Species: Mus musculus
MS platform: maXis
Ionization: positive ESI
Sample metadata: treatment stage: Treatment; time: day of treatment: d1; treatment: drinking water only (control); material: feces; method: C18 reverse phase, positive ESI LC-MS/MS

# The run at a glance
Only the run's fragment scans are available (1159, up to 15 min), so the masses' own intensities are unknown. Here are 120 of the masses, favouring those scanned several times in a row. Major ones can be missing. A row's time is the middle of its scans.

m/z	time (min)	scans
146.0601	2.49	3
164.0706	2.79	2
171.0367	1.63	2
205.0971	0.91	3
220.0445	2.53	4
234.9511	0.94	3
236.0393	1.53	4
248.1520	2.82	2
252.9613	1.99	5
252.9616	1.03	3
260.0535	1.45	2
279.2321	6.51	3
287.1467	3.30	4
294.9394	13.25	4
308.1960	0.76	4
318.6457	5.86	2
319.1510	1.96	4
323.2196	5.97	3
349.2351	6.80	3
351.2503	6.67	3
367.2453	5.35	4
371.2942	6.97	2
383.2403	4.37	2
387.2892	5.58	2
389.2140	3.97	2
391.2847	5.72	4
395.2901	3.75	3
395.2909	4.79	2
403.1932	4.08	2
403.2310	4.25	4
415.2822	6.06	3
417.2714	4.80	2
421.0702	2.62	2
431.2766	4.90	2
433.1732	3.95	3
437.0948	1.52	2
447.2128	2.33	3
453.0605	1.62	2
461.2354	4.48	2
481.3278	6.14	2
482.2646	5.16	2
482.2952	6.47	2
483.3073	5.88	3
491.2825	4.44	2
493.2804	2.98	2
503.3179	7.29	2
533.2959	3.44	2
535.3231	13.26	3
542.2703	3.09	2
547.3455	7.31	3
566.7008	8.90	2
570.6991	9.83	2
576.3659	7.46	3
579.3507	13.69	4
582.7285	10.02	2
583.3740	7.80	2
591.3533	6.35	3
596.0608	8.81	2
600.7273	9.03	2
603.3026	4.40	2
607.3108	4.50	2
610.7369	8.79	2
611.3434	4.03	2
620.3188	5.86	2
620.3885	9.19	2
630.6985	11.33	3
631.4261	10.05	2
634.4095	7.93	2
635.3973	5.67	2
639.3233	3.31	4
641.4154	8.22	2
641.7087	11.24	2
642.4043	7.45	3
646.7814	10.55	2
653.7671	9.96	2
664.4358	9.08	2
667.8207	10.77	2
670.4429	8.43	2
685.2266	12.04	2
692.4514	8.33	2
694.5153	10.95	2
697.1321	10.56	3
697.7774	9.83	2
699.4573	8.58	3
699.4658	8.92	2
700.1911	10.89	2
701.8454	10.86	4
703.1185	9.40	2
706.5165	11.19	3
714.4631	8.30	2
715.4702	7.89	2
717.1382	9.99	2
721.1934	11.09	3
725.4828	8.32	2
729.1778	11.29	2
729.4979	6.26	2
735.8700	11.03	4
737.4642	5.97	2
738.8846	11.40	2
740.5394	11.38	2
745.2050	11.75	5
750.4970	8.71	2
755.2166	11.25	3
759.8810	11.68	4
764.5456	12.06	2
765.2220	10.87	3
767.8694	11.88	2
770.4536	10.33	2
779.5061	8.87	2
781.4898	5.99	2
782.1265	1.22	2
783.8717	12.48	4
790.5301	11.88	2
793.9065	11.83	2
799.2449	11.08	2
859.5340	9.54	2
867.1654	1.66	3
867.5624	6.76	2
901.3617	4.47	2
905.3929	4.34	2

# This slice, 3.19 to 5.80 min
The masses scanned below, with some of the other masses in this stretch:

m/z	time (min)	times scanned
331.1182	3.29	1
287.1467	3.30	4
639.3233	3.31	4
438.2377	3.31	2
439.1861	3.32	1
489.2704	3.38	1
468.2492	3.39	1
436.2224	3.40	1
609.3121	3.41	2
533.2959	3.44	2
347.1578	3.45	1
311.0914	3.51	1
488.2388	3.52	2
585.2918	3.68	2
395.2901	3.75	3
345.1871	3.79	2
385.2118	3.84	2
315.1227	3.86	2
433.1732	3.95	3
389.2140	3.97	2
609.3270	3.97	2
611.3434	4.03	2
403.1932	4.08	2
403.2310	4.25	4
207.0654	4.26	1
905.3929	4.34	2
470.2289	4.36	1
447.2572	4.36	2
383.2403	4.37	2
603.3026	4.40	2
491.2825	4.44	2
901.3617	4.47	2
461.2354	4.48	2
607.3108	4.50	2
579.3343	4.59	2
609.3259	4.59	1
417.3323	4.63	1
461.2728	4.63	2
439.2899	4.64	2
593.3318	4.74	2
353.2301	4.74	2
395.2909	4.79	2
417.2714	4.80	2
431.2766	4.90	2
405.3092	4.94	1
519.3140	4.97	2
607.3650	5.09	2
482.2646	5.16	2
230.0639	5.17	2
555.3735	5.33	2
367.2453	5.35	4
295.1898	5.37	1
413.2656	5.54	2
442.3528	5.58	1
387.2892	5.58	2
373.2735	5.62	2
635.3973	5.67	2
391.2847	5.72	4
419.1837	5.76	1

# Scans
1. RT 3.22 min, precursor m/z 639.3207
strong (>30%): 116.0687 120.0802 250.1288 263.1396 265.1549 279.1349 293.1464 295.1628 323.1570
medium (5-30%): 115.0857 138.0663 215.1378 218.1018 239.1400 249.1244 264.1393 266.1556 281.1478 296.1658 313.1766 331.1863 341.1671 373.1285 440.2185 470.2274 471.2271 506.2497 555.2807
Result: Ion formula probably C30H47N4O11+. Estimated probability 0.71.
Possible structures for C30H46N4O11 [M+H]+ (probability): CC(C)CC(NC(=O)C(NCC(=O)C(O)C(O)C(O)CO)C(C)O)C(=O)NC(Cc1ccccc1)C(=O)N1CCCC1C(=O)O (in silico) 11%; CCC(C)C(NC(=O)C(NCC(=O)C(O)C(O)C(O)CO)C(C)O)C(=O)NC(Cc1ccccc1)C(=O)N1CCCC1C(=O)O (in silico) 6%; something else 83%
Peaks: m/z 506.2497 C25H36N3O8+; m/z 471.2271 C17H35N4O11+; m/z 440.2185 C26H32O6+•; m/z 373.1285 C20H21O7+; m/z 341.1671 C11H25N4O8+; m/z 331.1863 C15H27N2O6+; m/z 313.1766 C15H25N2O5+; m/z 281.1478 C14H21N2O4+; m/z 279.1349 C14H19N2O4+; m/z 265.1549 C14H21N2O3+; m/z 263.1396 C14H19N2O3+; m/z 250.1288 C10H20NO6+; m/z 249.1244 C16H15N3+•; m/z 218.1018 C9H16NO5+; m/z 215.1378 C10H19N2O3+; m/z 138.0663 C6H8N3O+; m/z 120.0802 C8H10N+; m/z 115.0857 C5H11N2O+

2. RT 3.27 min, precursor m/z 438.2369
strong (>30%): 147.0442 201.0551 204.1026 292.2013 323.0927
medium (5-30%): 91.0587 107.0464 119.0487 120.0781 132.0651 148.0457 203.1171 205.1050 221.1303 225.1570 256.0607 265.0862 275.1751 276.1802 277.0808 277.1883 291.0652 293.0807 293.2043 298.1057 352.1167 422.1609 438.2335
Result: Tentatively Dicoumaroyl Spermidine, O=C(C=Cc1ccc(O)cc1)NCCCCNCCCNC(=O)C=Cc1ccc(O)cc1 or a related isomer (C25H31N3O4, [M+H]+). Estimated probability 0.57.
Possible structures for C25H31N3O4 [M+H]+ (probability): Dicoumaroyl Spermidine, O=C(C=Cc1ccc(O)cc1)NCCCCNCCCNC(=O)C=Cc1ccc(O)cc1 26%; O=C1CC(c2ccc(O)cc2)NCCCN(C(=O)C=Cc2ccc(O)cc2)CCCCN1 11%; O=C1CC(c2ccc(O)cc2)NCCCCN(C(=O)C=Cc2ccc(O)cc2)CCCN1 (in silico) 3%; something else 60%
Peaks: m/z 438.2335 C25H32N3O4+ (precursor); m/z 298.1057 C17H16NO4+; m/z 293.0807 C18H13O4+; m/z 292.2013 C16H26N3O2+; m/z 275.1751 C16H23N2O2+; m/z 265.0862 C17H13O3+; m/z 256.0607 C14H10NO4+; m/z 204.1026 C12H14NO2+; m/z 203.1171 C12H15N2O+; m/z 201.0551 C12H9O3+; m/z 147.0442 C9H7O2+; m/z 132.0651 C5H10NO3+; m/z 119.0487 C8H7O+

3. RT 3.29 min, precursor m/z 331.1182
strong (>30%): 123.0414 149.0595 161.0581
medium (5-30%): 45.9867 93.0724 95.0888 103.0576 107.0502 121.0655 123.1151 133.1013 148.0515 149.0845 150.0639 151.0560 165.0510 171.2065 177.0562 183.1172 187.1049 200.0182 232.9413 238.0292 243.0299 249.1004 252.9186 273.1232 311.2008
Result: Ion formula C18H19O6+; adduct and structure open. A better scan would help confirm this. Some main peaks are unassigned, so the spectrum may be mixed.

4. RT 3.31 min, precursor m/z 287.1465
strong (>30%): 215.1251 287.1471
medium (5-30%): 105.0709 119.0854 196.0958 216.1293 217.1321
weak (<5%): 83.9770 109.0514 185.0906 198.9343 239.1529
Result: C12H24NaO6+; most likely C12H24O6 as [M+Na]+. No structure assigned. A better scan would help confirm this. Estimated probability 0.92.
Possible structures for C12H24O6 [M+Na]+ (probability): 3-[2-[2-(2-propoxyethoxy)ethoxy]ethoxy]propanoic acid, CCCOCCOCCOCCOCCC(=O)O 24%; CC(O)COC(C)COC(C)COC(C)C(=O)O (in silico) 5%; something else 71%
Peaks: m/z 287.1471 C12H24NaO6+ (precursor); m/z 215.1251 C9H20NaO4+ loss of C3H4O2; m/z 119.0854 C9H11+

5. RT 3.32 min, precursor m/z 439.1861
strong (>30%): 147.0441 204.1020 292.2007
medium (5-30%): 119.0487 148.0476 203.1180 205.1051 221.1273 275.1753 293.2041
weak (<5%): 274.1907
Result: C24H27N2O6+; most likely C24H26N2O6 as [M+H]+. No structure assigned. A better scan would help confirm this. Estimated probability 0.70.
Peaks: m/z 275.1753 C16H23N2O2+; m/z 221.1273 C12H17N2O2+; m/z 204.1020 C12H14NO2+; m/z 203.1180 C12H15N2O+; m/z 147.0441 C9H7O2+; m/z 119.0487 C8H7O+

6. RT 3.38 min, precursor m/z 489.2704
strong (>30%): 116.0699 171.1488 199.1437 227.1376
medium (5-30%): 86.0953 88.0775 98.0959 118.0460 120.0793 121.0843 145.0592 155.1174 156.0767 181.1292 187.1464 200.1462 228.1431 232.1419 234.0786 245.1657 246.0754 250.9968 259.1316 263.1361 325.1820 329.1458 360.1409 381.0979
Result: Ion formula probably C25H37N4O6+. Estimated probability 0.54.
Peaks: m/z 329.1458 C13H21N4O6+; m/z 259.1316 C16H19O3+; m/z 246.0754 C13H12NO4+; m/z 245.1657 C15H21N2O+; m/z 234.0786 C15H10N2O+•; m/z 227.1376 C11H19N2O3+; m/z 199.1437 C10H19N2O2+; m/z 181.1292 C5H17N4O3+; m/z 171.1488 C9H19N2O+; m/z 156.0767 C6H10N3O2+; m/z 155.1174 C8H15N2O+; m/z 116.0699 C5H10NO2+; m/z 98.0959 C6H12N+

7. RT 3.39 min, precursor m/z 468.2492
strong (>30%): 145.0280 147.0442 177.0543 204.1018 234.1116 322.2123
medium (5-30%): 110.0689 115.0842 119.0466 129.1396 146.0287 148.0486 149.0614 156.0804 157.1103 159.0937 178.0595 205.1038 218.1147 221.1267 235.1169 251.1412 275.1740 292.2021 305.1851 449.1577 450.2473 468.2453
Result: C26H34N3O5+; most likely C26H33N3O5 as [M+H]+. No structure assigned. Estimated probability 0.96.
Possible structures for C26H33N3O5 [M+H]+ (probability): COc1cc(C=CC(=O)N(CCCCN)CCCNC(=O)C=Cc2ccc(O)cc2)ccc1O 8%; COc1cc(C=CC(=O)NCCCNCCCCNC(=O)C=Cc2ccc(O)cc2)ccc1O 6%; COc1cc(C=CC(=O)NCCCCNCCCNC(=O)C=Cc2ccc(O)cc2)ccc1O 6%; COc1cc(C=CC(=O)NCCCN(CCCCN)C(=O)C=Cc2ccc(O)cc2)ccc1O 3%; something else 77%
Peaks: m/z 468.2453 C26H34N3O5+ (precursor); m/z 322.2123 C17H28N3O3+; m/z 305.1851 C17H25N2O3+; m/z 292.2021 C16H26N3O2+; m/z 275.1740 C16H23N2O2+; m/z 251.1412 C16H17N3+•; m/z 234.1116 C13H16NO3+; m/z 204.1018 C12H14NO2+; m/z 177.0543 C10H9O3+; m/z 156.0804 C11H10N+; m/z 147.0442 C9H7O2+; m/z 145.0280 C9H5O2+

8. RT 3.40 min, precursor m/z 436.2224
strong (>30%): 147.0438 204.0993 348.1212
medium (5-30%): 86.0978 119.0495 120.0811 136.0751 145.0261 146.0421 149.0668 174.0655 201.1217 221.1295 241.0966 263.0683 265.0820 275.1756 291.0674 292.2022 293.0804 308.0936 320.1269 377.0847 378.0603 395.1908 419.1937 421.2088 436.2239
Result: Ion formula probably C25H30N3O4+. Estimated probability 0.63.
Peaks: m/z 436.2239 C25H30N3O4+ (precursor); m/z 419.1937 C25H27N2O4+ loss of NH3; m/z 348.1212 C21H18NO4+ loss of C4H12N2; m/z 320.1269 C20H18NO3+; m/z 293.0804 C18H13O4+; m/z 275.1756 C16H23N2O2+; m/z 263.0683 C15H9N3O2+•; m/z 241.0966 C14H13N2O2+; m/z 174.0655 C9H8N3O+; m/z 147.0438 C9H7O2+; m/z 136.0751 C8H10NO+; m/z 120.0811 C8H10N+; m/z 119.0495 C8H7O+

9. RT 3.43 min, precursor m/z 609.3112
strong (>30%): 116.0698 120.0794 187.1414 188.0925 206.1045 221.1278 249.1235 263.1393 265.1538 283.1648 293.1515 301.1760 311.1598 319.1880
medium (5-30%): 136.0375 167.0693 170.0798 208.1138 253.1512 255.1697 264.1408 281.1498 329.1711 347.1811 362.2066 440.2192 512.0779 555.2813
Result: C29H45N4O10+; most likely C29H44N4O10 as [M+H]+. No structure assigned. Estimated probability 0.87.
Peaks: m/z 555.2813 C29H39N4O7+ loss of 3 H2O; m/z 440.2192 C26H32O6+•; m/z 362.2066 C19H28N3O4+; m/z 347.1811 C15H27N2O7+; m/z 329.1711 C15H25N2O6+; m/z 319.1880 C17H25N3O3+•; m/z 311.1598 C15H23N2O5+; m/z 301.1760 C14H25N2O5+; m/z 293.1515 C18H19N3O+•; m/z 283.1648 C14H23N2O4+; m/z 281.1498 C14H21N2O4+; m/z 265.1538 C14H21N2O3+; m/z 263.1393 C14H19N2O3+; m/z 255.1697 C13H23N2O3+; m/z 253.1512 C8H21N4O5+; m/z 249.1235 C13H17N2O3+; m/z 221.1278 C12H17N2O2+; m/z 206.1045 C11H14N2O2+•; m/z 170.0798 C6H10N4O2+•; m/z 167.0693 C9H11O3+; m/z 136.0375 C5H4N4O+•; m/z 116.0698 C5H10NO2+

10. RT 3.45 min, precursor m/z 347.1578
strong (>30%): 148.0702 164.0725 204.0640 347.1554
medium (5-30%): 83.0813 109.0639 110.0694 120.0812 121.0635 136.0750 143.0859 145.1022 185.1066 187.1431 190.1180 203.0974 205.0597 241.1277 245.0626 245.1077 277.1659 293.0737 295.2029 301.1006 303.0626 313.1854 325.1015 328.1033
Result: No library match. No confident formula. Small ions: 143.0859 C11H11+, 120.0812 C8H10N+. Commonly read as 120.0812 (phenylalanine immonium), though other structures fit.

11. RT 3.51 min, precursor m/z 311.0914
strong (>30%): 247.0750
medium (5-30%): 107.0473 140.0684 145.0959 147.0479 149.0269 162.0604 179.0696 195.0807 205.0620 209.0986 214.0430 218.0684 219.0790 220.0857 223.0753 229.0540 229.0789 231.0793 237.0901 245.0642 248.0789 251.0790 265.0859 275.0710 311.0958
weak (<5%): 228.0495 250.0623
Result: Ion formula C18H15O5+; adduct and structure open. Estimated probability 0.99.
Peaks: m/z 275.0710 C18H11O3+ loss of 2 H2O; m/z 265.0859 C17H13O3+ loss of CH2O2; m/z 247.0750 C17H11O2+ loss of CH2O2 + H2O; m/z 237.0901 C16H13O2+ loss of C2H2O3; m/z 231.0793 C17H11O+ loss of CH4O4; m/z 223.0753 C15H11O2+ loss of C3H4O3; m/z 219.0790 C16H11O+ loss of C2H4O4; m/z 195.0807 C14H11O+; m/z 179.0696 C10H11O3+

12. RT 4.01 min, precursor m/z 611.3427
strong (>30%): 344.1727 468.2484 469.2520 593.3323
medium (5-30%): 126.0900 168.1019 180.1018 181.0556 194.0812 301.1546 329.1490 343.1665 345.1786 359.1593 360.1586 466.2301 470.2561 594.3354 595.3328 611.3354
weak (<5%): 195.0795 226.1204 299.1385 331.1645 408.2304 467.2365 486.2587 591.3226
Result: C33H47N4O7+; most likely C33H46N4O7 as [M+H]+. No structure assigned. Estimated probability 0.96.
Possible structures for C33H46N4O7 [M+H]+ (probability): CCC1C(C=C2NC(Cc3[nH]c(CC4NC(=O)C(C(C)O)=C4C)c(C)c3CCC(=O)O)=C(CCC(=O)O)C2C)NC(=O)C1C 6%; CC=C1C(O)NC(Cc2[nH]c(C=c3[nH]c(=C(O)C4NC(=O)C(C)C4CC)c(C)c3CCC(=O)O)c(CCC(=O)O)c2C)C1C 6%; something else 88%
Peaks: m/z 593.3323 C33H45N4O6+ loss of H2O; m/z 486.2587 C26H36N3O6+; m/z 468.2484 C26H34N3O5+; m/z 360.1586 C23H22NO3+; m/z 359.1593 C19H23N2O5+; m/z 344.1727 C19H24N2O4+•; m/z 331.1645 C18H23N2O4+; m/z 329.1490 C18H21N2O4+; m/z 301.1546 C17H21N2O3+; m/z 299.1385 C17H19N2O3+; m/z 195.0795 C14H11O+; m/z 194.0812 C10H12NO3+; m/z 180.1018 C10H14NO2+; m/z 168.1019 C9H14NO2+

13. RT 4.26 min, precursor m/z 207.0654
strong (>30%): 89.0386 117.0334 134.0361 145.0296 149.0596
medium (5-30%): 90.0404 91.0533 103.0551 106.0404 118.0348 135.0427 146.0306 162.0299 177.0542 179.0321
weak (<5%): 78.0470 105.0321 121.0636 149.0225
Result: Ion formula C11H11O4+; adduct and structure open. Estimated probability 0.99.
Peaks: m/z 177.0542 C10H9O3+ loss of CH2O; m/z 149.0596 C9H9O2+ loss of C2H2O2; m/z 149.0225 C8H5O3+ loss of C3H6O; m/z 134.0361 C8H6O2+•; m/z 121.0636 C8H9O+ loss of C3H2O3; m/z 117.0334 C8H5O+ loss of C3H6O3; m/z 106.0404 C7H6O+•; m/z 103.0551 C8H7+; m/z 91.0533 C7H7+; m/z 89.0386 C7H5+

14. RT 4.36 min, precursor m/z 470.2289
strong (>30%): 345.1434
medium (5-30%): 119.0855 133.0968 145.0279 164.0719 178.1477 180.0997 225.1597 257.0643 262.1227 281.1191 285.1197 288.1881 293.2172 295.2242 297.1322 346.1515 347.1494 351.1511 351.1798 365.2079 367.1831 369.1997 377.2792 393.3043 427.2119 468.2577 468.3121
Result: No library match. Candidate ion formulas, none certain: C25H32N3O6+, score 0.21. Small ions: 133.0968 C5H13N2O2+, 119.0855 C9H11+.

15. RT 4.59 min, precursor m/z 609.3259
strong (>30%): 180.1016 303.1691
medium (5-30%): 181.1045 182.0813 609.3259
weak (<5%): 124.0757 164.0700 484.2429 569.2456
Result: C33H45N4O7+; most likely C33H44N4O7 as [M+H]+. No structure assigned. Estimated probability 0.83.
Peaks: m/z 609.3259 C33H45N4O7+ (precursor); m/z 484.2429 C26H34N3O6+; m/z 303.1691 C17H23N2O3+; m/z 182.0813 C9H12NO3+; m/z 180.1016 C10H14NO2+; m/z 164.0700 C9H10NO2+; m/z 124.0757 C7H10NO+

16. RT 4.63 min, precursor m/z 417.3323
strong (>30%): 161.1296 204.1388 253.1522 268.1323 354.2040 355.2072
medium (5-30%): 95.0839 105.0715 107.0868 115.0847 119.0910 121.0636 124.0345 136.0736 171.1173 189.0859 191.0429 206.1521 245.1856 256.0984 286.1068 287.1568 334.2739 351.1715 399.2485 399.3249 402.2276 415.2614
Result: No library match. No confident formula. Small ions: 171.1173 C13H15+.

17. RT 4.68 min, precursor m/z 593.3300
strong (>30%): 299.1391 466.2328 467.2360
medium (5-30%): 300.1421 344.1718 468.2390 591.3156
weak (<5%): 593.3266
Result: C33H45N4O6+; most likely C33H44N4O6 as [M+H]+. No structure assigned. Estimated probability 0.98.
Peaks: m/z 593.3266 C33H45N4O6+ (precursor); m/z 466.2328 C26H32N3O5+; m/z 299.1391 C17H19N2O3+

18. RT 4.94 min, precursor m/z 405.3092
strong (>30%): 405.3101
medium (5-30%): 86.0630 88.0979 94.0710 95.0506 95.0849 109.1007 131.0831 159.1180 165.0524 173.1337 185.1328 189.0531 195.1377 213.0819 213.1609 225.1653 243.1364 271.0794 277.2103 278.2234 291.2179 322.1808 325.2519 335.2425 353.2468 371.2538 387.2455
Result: Ion formula probably C22H42N2NaO3+. Another ion of the same compound would help confirm this.

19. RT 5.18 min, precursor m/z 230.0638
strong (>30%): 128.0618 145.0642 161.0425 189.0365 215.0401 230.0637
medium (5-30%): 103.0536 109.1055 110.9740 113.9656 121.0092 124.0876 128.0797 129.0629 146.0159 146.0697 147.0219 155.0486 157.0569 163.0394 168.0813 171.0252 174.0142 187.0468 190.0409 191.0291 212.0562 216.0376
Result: Ion formula probably C13H12NOS+. Estimated probability 0.84.
Peaks: m/z 230.0637 C13H12NOS+ (precursor); m/z 215.0401 C12H9NOS+•; m/z 189.0365 C11H9OS+ loss of C2H3N; m/z 171.0252 C11H7S+ loss of C2H5NO; m/z 168.0813 C12H10N+ loss of CH2OS; m/z 161.0425 C10H9S+ loss of C3H3NO; m/z 155.0486 C11H7O+ loss of C2H5NS; m/z 145.0642 C10H9O+ loss of C3H3NS; m/z 128.0618 C10H8+•; m/z 103.0536 C8H7+

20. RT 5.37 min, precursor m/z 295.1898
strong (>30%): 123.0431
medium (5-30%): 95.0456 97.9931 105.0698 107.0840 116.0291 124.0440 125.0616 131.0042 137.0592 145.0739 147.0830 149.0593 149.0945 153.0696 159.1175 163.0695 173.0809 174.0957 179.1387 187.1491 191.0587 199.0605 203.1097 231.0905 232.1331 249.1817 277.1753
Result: Ion formula C17H27O4+; adduct and structure open. Estimated probability 0.99.
Peaks: m/z 173.0809 C8H13O4+; m/z 159.1175 C12H15+; m/z 153.0696 C12H9+; m/z 149.0593 C9H9O2+; m/z 137.0592 C8H9O2+; m/z 123.0431 C7H7O2+; m/z 105.0698 C8H9+

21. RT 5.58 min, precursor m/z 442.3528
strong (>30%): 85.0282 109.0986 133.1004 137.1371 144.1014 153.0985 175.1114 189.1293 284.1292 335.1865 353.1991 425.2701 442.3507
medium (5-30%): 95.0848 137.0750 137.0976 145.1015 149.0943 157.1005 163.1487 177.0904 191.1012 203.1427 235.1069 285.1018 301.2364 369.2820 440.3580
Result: Fragments are those of a acylcarnitine. Mass fits CAR 18:1;O, C25H47NO5, as [M+H]+.
Peaks: m/z 442.3507 C25H48NO5+ (precursor); m/z 301.2364 C17H33O4+; m/z 203.1427 C14H19O+; m/z 177.0904 C11H13O2+; m/z 175.1114 C12H15O+; m/z 163.1487 C12H19+; m/z 157.1005 C12H13+; m/z 145.1015 C11H13+; m/z 144.1014 C7H14NO2+; m/z 133.1004 C10H13+; m/z 95.0848 C7H11+; m/z 85.0282 C4H5O2+

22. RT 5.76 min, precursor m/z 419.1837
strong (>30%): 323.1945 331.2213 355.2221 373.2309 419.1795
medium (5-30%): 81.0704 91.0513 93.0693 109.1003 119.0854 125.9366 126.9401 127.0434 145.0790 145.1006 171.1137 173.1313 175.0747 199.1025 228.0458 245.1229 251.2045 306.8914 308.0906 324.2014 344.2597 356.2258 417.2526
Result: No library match. Candidate ion formulas, none certain: C18H31N2O7S+, score 0.09. Small ions: 173.1313 C13H17+, 145.1006 C11H13+, 119.0854 C9H11+, 109.1003 C8H13+, 93.0693 C7H9+, 81.0704 C6H9+.

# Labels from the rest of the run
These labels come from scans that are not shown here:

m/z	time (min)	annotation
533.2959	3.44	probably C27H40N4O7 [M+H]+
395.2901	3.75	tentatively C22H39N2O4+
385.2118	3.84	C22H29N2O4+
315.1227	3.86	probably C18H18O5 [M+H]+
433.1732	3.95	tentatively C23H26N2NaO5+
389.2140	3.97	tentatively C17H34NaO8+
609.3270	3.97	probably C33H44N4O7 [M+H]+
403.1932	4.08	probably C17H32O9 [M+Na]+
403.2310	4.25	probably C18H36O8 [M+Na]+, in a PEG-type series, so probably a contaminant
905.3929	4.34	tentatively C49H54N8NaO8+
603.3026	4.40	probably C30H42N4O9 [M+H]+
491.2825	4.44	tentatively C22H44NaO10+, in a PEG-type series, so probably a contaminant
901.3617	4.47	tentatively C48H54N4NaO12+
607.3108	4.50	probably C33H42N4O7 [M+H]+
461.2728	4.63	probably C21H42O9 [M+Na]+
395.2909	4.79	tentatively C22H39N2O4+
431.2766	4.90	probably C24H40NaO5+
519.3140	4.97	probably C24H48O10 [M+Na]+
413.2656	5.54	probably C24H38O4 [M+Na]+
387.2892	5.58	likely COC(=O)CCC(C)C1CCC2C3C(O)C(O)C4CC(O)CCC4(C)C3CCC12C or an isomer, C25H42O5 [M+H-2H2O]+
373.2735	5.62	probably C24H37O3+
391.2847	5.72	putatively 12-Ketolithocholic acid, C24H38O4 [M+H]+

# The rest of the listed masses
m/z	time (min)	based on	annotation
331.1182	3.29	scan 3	probably C18H19O6+ (the spectrum may be mixed)
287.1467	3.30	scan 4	probably C12H24O6 [M+Na]+
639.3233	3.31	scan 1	tentatively C30H47N4O11+
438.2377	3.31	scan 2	tentatively Dicoumaroyl Spermidine or an isomer, C25H31N3O4 [M+H]+
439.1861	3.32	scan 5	probably C24H26N2O6 [M+H]+
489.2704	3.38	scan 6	tentatively C25H37N4O6+
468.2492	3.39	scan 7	probably C26H33N3O5 [M+H]+
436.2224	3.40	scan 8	tentatively C25H30N3O4+
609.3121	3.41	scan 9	probably C29H44N4O10 [M+H]+
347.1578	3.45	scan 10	unknown
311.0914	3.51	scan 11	C18H15O5+
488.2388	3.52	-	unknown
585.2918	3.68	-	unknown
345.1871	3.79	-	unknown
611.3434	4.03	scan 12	probably C33H46N4O7 [M+H]+
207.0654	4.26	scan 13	C11H11O4+
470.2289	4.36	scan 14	unknown
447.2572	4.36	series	likely a PEG-type polymer or detergent, one of a series with steps of C2H4O
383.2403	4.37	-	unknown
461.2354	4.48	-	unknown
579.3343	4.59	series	likely a PEG-type polymer or detergent, one of a series with steps of C2H4O
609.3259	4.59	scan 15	probably C33H44N4O7 [M+H]+
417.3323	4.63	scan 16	unknown
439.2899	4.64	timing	probably [M+H]+ of the molecule that gives 461.2728 (C21H42O9)
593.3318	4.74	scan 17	probably C33H44N4O6 [M+H]+
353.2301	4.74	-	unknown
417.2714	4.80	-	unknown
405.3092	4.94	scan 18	tentatively C22H42N2NaO3+
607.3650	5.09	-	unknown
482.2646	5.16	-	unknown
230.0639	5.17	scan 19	tentatively C13H12NOS+
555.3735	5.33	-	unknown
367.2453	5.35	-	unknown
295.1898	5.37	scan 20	C17H27O4+
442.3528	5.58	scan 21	CAR 18:1;O, C25H47NO5 [M+H]+
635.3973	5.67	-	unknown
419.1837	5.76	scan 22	unknown

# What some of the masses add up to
- At 4.63 min, 2 masses probably come from one molecule, C21H42O9: 461.2728 [M+Na]+ and 439.2899 [M+H]+.